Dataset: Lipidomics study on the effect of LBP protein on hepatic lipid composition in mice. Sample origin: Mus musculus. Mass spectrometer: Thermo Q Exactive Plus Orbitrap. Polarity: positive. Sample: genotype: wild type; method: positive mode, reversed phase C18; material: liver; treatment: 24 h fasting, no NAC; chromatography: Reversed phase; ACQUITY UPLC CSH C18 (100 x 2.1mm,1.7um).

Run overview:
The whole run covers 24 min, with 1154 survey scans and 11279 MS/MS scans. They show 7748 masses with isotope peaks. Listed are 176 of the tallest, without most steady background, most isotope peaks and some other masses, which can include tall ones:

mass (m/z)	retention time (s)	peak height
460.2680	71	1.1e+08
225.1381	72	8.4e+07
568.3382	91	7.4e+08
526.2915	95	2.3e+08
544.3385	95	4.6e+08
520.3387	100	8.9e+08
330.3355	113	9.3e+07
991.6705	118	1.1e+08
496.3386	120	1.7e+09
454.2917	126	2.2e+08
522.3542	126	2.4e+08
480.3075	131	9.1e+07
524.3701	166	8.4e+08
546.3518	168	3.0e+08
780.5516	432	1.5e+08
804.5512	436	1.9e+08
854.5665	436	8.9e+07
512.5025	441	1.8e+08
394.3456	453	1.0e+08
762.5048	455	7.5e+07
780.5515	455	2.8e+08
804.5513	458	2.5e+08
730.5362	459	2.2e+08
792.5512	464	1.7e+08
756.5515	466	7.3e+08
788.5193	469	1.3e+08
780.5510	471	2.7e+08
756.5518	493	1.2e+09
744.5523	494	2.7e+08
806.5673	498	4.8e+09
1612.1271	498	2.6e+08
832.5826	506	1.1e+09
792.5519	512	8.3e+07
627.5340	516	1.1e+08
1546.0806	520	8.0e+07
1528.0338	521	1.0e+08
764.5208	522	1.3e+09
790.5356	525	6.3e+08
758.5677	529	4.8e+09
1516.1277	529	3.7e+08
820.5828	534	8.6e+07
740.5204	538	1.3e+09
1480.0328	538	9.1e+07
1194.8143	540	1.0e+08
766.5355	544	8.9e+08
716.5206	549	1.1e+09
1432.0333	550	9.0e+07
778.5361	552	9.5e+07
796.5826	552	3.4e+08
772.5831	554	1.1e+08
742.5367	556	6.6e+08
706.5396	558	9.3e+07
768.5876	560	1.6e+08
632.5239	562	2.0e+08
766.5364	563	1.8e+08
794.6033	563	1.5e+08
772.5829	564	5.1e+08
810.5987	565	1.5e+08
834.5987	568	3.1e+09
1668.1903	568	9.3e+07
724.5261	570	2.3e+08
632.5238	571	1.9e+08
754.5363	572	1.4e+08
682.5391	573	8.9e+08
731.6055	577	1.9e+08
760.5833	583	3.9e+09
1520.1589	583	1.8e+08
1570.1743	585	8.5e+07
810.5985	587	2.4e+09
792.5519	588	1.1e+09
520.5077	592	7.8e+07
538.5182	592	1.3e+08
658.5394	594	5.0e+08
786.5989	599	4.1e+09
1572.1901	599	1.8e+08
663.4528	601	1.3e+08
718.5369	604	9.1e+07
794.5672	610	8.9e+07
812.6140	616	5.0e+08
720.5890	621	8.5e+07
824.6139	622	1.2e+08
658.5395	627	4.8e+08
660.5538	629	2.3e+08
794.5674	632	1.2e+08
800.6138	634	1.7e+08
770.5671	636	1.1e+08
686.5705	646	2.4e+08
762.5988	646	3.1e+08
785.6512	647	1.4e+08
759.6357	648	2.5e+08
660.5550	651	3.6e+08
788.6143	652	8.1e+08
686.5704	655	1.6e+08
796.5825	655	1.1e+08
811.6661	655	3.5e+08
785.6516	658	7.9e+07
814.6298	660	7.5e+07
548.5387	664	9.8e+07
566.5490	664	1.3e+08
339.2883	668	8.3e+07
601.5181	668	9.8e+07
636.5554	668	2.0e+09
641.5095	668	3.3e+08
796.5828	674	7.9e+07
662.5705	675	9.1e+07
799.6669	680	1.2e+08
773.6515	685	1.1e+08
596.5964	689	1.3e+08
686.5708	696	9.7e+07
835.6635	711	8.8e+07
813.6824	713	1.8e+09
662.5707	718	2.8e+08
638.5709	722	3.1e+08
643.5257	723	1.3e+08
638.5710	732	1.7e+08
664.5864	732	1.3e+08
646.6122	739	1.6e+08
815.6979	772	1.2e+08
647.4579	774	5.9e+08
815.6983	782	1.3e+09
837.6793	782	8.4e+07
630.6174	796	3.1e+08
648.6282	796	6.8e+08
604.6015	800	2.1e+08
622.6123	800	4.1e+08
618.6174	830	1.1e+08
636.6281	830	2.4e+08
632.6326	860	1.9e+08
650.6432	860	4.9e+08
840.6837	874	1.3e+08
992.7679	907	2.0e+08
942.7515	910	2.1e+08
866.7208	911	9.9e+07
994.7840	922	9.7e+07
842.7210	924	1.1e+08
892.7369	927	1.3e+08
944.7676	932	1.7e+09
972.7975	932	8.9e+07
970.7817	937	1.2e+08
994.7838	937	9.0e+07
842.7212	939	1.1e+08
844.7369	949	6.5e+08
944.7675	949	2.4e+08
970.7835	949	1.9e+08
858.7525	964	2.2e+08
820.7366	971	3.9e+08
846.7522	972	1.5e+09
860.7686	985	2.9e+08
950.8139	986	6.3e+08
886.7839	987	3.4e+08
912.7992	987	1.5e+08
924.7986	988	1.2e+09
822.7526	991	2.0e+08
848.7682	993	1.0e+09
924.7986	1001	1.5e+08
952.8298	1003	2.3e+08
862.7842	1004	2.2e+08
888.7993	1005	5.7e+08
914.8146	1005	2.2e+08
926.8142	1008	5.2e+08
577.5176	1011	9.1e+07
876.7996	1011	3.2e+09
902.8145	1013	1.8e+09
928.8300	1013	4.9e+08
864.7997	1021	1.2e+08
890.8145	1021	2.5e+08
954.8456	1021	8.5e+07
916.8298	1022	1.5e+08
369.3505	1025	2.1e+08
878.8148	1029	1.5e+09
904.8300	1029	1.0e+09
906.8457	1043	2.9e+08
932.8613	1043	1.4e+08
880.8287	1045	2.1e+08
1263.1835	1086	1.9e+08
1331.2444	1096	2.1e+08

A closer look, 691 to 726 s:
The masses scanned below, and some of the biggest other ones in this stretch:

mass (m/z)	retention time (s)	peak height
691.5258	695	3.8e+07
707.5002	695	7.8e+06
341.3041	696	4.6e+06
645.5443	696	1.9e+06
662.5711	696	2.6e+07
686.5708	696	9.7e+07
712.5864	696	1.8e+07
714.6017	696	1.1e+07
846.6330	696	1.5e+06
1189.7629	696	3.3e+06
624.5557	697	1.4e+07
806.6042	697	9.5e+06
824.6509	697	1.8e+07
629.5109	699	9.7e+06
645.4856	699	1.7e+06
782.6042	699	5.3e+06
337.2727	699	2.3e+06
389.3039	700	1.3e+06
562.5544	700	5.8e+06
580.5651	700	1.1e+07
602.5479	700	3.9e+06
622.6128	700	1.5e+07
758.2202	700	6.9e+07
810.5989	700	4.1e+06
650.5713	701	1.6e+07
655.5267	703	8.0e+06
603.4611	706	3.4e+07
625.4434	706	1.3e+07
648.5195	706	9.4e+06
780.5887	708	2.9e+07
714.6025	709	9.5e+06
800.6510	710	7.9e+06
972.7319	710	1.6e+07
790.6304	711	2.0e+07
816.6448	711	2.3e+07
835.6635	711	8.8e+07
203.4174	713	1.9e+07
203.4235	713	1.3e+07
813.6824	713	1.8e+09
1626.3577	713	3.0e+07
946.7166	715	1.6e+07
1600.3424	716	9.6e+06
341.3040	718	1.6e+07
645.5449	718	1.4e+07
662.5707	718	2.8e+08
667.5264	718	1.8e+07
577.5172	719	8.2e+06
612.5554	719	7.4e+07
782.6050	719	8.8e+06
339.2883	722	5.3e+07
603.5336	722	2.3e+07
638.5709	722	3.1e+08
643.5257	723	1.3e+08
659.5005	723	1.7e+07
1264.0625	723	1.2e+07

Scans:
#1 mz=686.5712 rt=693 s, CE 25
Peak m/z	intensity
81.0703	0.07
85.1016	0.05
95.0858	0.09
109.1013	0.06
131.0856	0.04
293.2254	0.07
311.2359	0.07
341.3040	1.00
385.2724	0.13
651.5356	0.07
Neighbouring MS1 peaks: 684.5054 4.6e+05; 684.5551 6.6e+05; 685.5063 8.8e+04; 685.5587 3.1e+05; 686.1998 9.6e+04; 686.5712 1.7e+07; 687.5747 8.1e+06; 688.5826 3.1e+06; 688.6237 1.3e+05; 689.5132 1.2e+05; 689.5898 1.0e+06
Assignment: [M+NH4]+ of DG 18:0_22:6, C43H72O5 (rule-based lipid annotation). Double-bond positions are not determined.

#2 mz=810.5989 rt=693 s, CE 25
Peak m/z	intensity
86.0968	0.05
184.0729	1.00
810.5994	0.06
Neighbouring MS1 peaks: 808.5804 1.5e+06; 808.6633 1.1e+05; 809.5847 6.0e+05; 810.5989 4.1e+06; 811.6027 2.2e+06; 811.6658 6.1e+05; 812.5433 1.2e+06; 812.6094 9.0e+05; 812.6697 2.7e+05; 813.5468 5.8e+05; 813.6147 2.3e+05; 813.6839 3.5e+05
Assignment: Assigned ions: 184.0729 C5H15NO4P+, 86.0968 C5H12N+. [M+H]+ of PC 38:4, C46H84NO8P (rule-based lipid annotation).

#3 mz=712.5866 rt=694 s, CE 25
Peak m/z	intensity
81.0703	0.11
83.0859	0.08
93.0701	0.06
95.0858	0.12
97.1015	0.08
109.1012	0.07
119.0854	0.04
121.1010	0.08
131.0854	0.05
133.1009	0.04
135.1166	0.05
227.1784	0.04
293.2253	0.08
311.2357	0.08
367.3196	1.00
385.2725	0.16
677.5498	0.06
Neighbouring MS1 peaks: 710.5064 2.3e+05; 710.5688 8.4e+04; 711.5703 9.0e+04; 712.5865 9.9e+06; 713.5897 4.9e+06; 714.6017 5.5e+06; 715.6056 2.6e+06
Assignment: Assigned product ions: 385.2725 C25H37O3+, 367.3196 C23H43O3+, 95.0858 C7H11+. The fragments point to diacylglycerol: DG 20:1_22:6, C45H74O5, [M+NH4]+.

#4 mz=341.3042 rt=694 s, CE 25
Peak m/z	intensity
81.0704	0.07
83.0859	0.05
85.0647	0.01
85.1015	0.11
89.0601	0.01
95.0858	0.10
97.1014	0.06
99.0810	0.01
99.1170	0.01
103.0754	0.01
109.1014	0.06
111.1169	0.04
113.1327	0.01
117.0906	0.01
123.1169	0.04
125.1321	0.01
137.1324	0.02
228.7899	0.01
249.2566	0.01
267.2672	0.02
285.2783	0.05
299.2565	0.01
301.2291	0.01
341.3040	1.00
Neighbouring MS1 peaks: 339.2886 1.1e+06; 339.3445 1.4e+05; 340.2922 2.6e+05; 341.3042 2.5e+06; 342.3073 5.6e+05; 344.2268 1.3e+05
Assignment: Ion formula C21H41O3+; adduct and structure open. Class: Glycerolipids. Possibly formed in the source.

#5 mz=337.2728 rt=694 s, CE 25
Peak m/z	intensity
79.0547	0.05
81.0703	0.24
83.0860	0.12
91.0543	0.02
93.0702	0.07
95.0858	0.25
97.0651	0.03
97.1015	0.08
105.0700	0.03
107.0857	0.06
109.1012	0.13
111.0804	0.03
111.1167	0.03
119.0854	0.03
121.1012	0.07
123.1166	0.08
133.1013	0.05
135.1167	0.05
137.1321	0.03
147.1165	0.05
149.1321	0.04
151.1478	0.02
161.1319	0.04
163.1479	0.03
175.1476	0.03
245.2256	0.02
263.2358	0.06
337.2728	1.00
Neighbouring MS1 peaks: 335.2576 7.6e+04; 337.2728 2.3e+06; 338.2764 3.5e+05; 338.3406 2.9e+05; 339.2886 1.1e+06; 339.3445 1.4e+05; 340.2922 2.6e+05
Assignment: Peaks explained: 123.1166 C9H15+, 109.1012 C8H13+, 97.1015 C7H13+, 95.0858 C7H11+, 83.0860 C6H11+, 81.0703 C6H9+. Ion formula C21H37O3+; adduct and structure open. Possibly formed in the source.

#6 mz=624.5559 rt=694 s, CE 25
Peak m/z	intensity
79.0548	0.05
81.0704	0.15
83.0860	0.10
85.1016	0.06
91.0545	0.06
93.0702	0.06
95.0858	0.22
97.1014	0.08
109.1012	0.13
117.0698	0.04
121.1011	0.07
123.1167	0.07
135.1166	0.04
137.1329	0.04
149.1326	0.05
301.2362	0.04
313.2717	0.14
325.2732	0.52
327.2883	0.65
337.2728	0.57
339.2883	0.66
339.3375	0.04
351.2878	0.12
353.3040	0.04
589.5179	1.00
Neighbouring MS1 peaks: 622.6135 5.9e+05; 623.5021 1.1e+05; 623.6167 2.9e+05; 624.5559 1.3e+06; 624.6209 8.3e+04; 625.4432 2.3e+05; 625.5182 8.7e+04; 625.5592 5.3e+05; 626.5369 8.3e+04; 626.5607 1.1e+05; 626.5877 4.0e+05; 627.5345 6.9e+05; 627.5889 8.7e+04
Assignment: diacylglycerol; DG 35:2; C38H70O5; [M+NH4]+.

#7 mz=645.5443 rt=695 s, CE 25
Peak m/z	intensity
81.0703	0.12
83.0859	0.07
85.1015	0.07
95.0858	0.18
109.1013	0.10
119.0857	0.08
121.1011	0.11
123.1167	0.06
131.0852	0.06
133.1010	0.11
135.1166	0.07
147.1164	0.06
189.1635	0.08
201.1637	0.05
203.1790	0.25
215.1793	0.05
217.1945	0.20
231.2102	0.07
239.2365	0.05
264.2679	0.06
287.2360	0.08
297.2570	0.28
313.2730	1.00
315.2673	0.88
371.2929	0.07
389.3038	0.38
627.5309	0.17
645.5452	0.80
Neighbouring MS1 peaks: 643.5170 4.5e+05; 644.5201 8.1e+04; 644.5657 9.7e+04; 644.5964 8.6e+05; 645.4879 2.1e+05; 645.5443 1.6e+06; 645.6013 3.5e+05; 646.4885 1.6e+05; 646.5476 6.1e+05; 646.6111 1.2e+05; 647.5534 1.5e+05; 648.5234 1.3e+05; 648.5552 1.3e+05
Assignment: Ion C41H73O5+, likely [M+H]+ of C41H72O5; structure open. Class: Glycerolipids.

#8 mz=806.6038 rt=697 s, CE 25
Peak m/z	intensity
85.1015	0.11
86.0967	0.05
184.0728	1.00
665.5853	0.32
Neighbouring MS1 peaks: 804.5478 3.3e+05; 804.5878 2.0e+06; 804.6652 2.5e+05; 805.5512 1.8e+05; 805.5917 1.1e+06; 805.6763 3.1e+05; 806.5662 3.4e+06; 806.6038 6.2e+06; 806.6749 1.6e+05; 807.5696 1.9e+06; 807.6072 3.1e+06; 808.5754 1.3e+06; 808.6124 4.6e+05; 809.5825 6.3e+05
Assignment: Ion formula C47H85NO7P+; adduct and structure open. Class: Glycerophospholipids.

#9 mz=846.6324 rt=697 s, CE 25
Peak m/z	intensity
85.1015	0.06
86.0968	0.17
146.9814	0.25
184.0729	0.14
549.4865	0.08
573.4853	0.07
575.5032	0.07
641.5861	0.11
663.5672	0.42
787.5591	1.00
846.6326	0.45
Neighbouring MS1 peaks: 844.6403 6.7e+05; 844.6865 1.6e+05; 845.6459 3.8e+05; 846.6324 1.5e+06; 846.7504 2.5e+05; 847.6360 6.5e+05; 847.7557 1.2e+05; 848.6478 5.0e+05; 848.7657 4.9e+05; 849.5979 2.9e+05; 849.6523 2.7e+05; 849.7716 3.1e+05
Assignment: Ion formula C50H89NO7P+; adduct and structure open. This scan alone may not settle the call.

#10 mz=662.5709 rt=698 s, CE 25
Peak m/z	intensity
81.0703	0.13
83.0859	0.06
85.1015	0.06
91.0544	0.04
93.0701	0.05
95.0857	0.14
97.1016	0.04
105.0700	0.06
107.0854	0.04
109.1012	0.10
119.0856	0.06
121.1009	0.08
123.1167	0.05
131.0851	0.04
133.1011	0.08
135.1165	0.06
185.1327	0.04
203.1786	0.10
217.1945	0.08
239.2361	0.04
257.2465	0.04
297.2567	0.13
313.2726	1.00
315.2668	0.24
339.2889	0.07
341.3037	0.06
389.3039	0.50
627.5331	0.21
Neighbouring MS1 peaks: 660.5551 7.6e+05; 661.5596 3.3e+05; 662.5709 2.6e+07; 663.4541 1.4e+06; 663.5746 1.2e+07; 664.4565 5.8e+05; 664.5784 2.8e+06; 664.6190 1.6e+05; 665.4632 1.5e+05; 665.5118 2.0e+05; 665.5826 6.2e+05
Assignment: Elutes with scan 7, and the two masses fit one molecule, C41H72O5, as [M+H]+ there and [M+NH4]+ here. Level 3: DG 16:0_22:4 | C41H72O5 | [M+NH4]+.

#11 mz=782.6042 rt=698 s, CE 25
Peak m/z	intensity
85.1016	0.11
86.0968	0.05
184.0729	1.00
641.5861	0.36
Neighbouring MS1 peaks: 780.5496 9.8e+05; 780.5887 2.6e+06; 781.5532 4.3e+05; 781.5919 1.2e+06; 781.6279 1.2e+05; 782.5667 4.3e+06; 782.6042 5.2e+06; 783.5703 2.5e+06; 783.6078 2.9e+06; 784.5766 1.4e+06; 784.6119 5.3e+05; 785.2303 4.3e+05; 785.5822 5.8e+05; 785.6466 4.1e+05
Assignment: Ion formula C45H85NO7P+; adduct and structure open. Class: Glycerophospholipids.

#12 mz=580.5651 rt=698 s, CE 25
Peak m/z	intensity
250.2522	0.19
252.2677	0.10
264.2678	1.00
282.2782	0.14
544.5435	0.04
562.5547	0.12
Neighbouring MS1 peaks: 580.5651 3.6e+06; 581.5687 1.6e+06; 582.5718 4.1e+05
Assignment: ceramide; Cer 18:1;O2/19:0; C37H73NO3; [M+H]+.

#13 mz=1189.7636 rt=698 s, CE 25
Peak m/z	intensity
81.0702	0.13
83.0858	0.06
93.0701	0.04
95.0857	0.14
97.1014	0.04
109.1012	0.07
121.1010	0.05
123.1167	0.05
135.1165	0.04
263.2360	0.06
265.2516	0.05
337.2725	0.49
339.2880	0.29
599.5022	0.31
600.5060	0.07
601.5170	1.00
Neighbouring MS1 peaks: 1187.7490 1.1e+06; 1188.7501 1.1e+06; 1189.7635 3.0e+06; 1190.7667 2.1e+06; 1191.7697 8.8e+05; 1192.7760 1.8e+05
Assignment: Low-mass fragments fit 123.1167 C9H15+, 109.1012 C8H13+, 95.0857 C7H11+, 83.0858 C6H11+, 81.0702 C6H9+.

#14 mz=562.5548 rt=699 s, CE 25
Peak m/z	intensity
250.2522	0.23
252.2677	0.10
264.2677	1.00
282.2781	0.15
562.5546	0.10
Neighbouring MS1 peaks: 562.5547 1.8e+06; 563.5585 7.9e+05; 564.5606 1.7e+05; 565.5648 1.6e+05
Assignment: Appears at about the same time as scan 12, and the two masses fit one molecule, C37H73NO3, as [M+H]+ there and [M+H-H2O]+ here. Lipid: Cer 18:1;O2/19:0 (C37H73NO3, [M+H-H2O]+). Double-bond positions are not determined.

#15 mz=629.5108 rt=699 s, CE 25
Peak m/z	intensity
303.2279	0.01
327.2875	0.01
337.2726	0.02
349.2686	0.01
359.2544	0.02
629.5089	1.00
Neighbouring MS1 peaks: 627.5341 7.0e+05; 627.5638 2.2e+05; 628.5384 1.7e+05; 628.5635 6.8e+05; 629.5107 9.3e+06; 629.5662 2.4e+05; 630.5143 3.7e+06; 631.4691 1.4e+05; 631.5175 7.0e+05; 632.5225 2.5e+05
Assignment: Comes out with scan 6, and the two masses fit one molecule, C38H70O5, as [M+NH4]+ there and [M+Na]+ here. That would make the ion C38H70NaO5+.

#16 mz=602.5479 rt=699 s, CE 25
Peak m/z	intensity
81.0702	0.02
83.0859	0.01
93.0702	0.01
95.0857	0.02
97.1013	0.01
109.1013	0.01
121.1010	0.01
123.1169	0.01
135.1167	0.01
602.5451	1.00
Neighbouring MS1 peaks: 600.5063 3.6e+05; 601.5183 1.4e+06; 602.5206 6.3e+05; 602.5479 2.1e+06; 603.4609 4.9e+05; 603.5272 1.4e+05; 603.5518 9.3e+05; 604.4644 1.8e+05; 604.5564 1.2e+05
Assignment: Appears at about the same time as scan 12, and together they fit one molecule, C37H73NO3, as [M+H]+ there and [M+Na]+ here. Going by this scan only: Low-mass fragments fit 121.1010 C9H13+, 109.1013 C8H13+, 97.1013 C7H13+, 95.0857 C7H11+, 81.0702 C6H9+.

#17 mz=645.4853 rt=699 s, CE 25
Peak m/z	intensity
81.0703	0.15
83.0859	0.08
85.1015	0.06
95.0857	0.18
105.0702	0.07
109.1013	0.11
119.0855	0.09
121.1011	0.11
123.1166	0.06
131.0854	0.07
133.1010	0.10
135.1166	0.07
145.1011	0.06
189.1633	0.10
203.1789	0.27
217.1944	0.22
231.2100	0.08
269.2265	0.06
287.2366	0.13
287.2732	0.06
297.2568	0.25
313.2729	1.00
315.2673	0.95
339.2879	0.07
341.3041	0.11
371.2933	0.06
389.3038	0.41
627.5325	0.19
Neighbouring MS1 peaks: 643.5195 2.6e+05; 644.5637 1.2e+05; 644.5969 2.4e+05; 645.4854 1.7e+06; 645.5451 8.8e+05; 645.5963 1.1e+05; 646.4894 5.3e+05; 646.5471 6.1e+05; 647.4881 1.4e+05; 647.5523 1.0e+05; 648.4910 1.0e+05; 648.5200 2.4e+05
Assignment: Elutes with scan 6, and the two masses fit one molecule, C38H70O5, as [M+NH4]+ there and [M+K]+ here. The ion is then C38H70KO5+.

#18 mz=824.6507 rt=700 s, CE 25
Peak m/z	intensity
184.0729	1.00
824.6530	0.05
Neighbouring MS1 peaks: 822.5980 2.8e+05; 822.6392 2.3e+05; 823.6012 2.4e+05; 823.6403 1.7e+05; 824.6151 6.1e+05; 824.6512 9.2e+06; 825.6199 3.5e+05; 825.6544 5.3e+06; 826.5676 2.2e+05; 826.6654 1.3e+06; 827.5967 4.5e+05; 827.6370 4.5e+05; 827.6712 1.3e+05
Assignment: Ion C48H91NO7P+, likely [M+H]+ of C48H90NO7P; structure open. Class: Glycerophospholipids.

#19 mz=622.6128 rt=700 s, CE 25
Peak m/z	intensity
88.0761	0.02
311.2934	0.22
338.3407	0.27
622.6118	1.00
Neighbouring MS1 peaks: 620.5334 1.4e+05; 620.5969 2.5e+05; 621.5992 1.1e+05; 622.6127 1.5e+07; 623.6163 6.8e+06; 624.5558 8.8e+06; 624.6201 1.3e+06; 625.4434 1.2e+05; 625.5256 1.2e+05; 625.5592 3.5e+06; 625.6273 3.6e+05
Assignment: Peaks explained: 338.3407 C22H44NO+, 88.0761 C4H10NO+. Ion formula C40H80NO3+; adduct and structure open. Class: Fatty Acyls.

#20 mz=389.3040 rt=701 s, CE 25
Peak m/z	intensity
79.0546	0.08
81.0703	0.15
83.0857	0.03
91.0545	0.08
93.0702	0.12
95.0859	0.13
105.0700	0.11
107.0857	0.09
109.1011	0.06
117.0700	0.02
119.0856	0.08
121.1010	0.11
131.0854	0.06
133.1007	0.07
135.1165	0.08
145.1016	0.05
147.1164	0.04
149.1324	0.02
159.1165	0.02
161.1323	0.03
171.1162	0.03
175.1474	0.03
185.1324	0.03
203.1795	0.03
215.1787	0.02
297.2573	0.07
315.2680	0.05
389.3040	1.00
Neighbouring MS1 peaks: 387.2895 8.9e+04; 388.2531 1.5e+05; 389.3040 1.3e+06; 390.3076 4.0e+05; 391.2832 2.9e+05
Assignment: Ion formula C25H41O3+; adduct and structure open.

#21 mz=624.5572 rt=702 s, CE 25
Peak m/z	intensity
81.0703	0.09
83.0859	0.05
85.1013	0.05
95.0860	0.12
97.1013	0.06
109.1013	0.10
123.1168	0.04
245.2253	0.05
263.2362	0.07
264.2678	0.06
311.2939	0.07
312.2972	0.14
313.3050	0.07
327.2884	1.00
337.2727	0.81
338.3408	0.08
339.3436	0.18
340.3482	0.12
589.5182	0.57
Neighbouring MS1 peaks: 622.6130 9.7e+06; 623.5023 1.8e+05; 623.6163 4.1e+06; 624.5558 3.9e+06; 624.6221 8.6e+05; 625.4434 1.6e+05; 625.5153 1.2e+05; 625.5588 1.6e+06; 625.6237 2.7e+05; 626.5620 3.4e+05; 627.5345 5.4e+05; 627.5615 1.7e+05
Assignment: DG 17:0_18:2, C38H70O5, [M+NH4]+; diacylglycerol by its class-specific fragments.

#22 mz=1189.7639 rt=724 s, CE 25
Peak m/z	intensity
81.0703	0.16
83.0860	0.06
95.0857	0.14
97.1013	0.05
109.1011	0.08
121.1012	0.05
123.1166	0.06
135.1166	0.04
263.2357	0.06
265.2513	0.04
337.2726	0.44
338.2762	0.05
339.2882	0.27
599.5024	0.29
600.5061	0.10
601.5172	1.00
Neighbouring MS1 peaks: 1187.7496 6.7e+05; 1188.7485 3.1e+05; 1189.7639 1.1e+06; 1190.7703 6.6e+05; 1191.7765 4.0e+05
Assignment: Low-mass fragments fit 123.1166 C9H15+, 109.1011 C8H13+, 95.0857 C7H11+, 83.0860 C6H11+, 81.0703 C6H9+.

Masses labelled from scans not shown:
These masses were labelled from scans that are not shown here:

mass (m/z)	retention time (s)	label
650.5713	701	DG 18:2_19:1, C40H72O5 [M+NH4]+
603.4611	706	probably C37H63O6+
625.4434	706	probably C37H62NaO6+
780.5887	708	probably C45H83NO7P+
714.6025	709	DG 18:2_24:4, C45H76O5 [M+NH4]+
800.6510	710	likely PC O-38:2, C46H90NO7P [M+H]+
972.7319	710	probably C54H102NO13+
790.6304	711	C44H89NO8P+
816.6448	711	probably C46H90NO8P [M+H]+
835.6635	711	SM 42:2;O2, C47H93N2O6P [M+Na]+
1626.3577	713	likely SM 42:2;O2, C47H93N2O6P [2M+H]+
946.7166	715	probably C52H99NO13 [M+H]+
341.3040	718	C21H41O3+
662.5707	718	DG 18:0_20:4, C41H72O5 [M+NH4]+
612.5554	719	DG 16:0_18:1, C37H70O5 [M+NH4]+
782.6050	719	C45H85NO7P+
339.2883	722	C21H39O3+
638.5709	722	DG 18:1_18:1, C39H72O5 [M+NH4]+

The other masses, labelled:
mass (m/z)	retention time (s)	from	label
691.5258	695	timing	probably [M+Na]+ of the molecule that gives 686.5708 (DG 18:0_22:6)
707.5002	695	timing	probably [M+K]+ of the molecule that gives 686.5708 (DG 18:0_22:6)
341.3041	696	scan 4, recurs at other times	C21H41O3+ (perhaps background, or a peak's tail)
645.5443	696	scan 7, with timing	probably [M+H]+ of the molecule that gives 662.5711 (DG 16:0_22:4)
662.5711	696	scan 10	DG 16:0_22:4, C41H72O5 [M+NH4]+
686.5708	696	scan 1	DG 18:0_22:6, C43H72O5 [M+NH4]+
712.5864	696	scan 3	DG 20:1_22:6, C45H74O5 [M+NH4]+
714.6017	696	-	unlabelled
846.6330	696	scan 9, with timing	probably C50H89NO7P+, though it may just be [M+Na]+ of the molecule that gives 824.6509 (C48H90NO7P)
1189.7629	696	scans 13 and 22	unlabelled
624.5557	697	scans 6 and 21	DG 35:2, C38H70O5 [M+NH4]+
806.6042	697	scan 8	C47H85NO7P+
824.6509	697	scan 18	probably C48H90NO7P [M+H]+
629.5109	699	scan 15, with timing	probably [M+Na]+ of the molecule that gives 624.5557 (DG 35:2)
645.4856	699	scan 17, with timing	probably [M+K]+ of the molecule that gives 624.5557 (DG 35:2)
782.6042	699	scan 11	C45H85NO7P+
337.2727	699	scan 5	C21H37O3+
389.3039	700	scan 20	C25H41O3+
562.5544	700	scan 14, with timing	probably [M+H-H2O]+ of the molecule that gives 580.5651 (Cer 18:1;O2/19:0)
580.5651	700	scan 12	Cer 18:1;O2/19:0, C37H73NO3 [M+H]+
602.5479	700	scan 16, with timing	probably [M+Na]+ of the molecule that gives 580.5651 (Cer 18:1;O2/19:0)
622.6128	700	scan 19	C40H80NO3+
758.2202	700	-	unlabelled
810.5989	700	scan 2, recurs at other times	PC 38:4, C46H84NO8P [M+H]+ (perhaps background, or a peak's tail)
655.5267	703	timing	probably [M+Na]+ of the molecule that gives 650.5713 (DG 18:2_19:1)
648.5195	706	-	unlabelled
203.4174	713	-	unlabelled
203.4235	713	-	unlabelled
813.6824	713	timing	probably [M+H]+ of the molecule that gives 835.6635 (SM 42:2;O2)
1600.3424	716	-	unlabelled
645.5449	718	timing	probably [M+H]+ of the molecule that gives 662.5707 (DG 18:0_20:4)
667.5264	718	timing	probably [M+Na]+ of the molecule that gives 662.5707 (DG 18:0_20:4)
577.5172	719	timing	probably [M+H-H2O]+ of the molecule that gives 612.5554 (DG 16:0_18:1)
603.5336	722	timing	probably [M+H-H2O]+ of the molecule that gives 638.5709 (DG 18:1_18:1)
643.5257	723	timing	probably [M+Na]+ of the molecule that gives 638.5709 (DG 18:1_18:1)
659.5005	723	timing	probably [M+K]+ of the molecule that gives 638.5709 (DG 18:1_18:1)
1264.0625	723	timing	probably [2M+Na]+ of the molecule that gives 638.5709 (DG 18:1_18:1)

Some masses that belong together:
- At 696 s, 3 masses probably come from one molecule, DG 18:0_22:6 (C43H72O5): 686.5708 [M+NH4]+, 691.5258 [M+Na]+ and 707.5002 [M+K]+.
- At 696 s, 2 masses probably come from one molecule, DG 16:0_22:4 (C41H72O5): 662.5711 [M+NH4]+ and 645.5443 [M+H]+.
- At 697 s, 3 masses probably come from one molecule, DG 35:2 (C38H70O5): 624.5557 [M+NH4]+, 629.5109 [M+Na]+ and 645.4856 [M+K]+.
- At 700 s, 3 masses probably come from one molecule, Cer 18:1;O2/19:0 (C37H73NO3): 580.5651 [M+H]+, 602.5479 [M+Na]+ and 562.5544 [M+H-H2O]+.
- At 701 s, 2 masses probably come from one molecule, DG 18:2_19:1 (C40H72O5): 650.5713 [M+NH4]+ and 655.5267 [M+Na]+.
- At 711 s, 2 masses probably come from one molecule, SM 42:2;O2 (C47H93N2O6P): 835.6635 [M+Na]+ and 813.6824 [M+H]+.
- At 718 s, 3 masses probably come from one molecule, DG 18:0_20:4 (C41H72O5): 662.5707 [M+NH4]+, 645.5449 [M+H]+ and 667.5264 [M+Na]+.
- At 719 s, 2 masses probably come from one molecule, DG 16:0_18:1 (C37H70O5): 612.5554 [M+NH4]+ and 577.5172 [M+H-H2O]+.
- At 722 s, 5 masses probably come from one molecule, DG 18:1_18:1 (C39H72O5): 638.5709 [M+NH4]+, 643.5257 [M+Na]+, 659.5005 [M+K]+, 603.5336 [M+H-H2O]+ and 1264.0625 [2M+Na]+.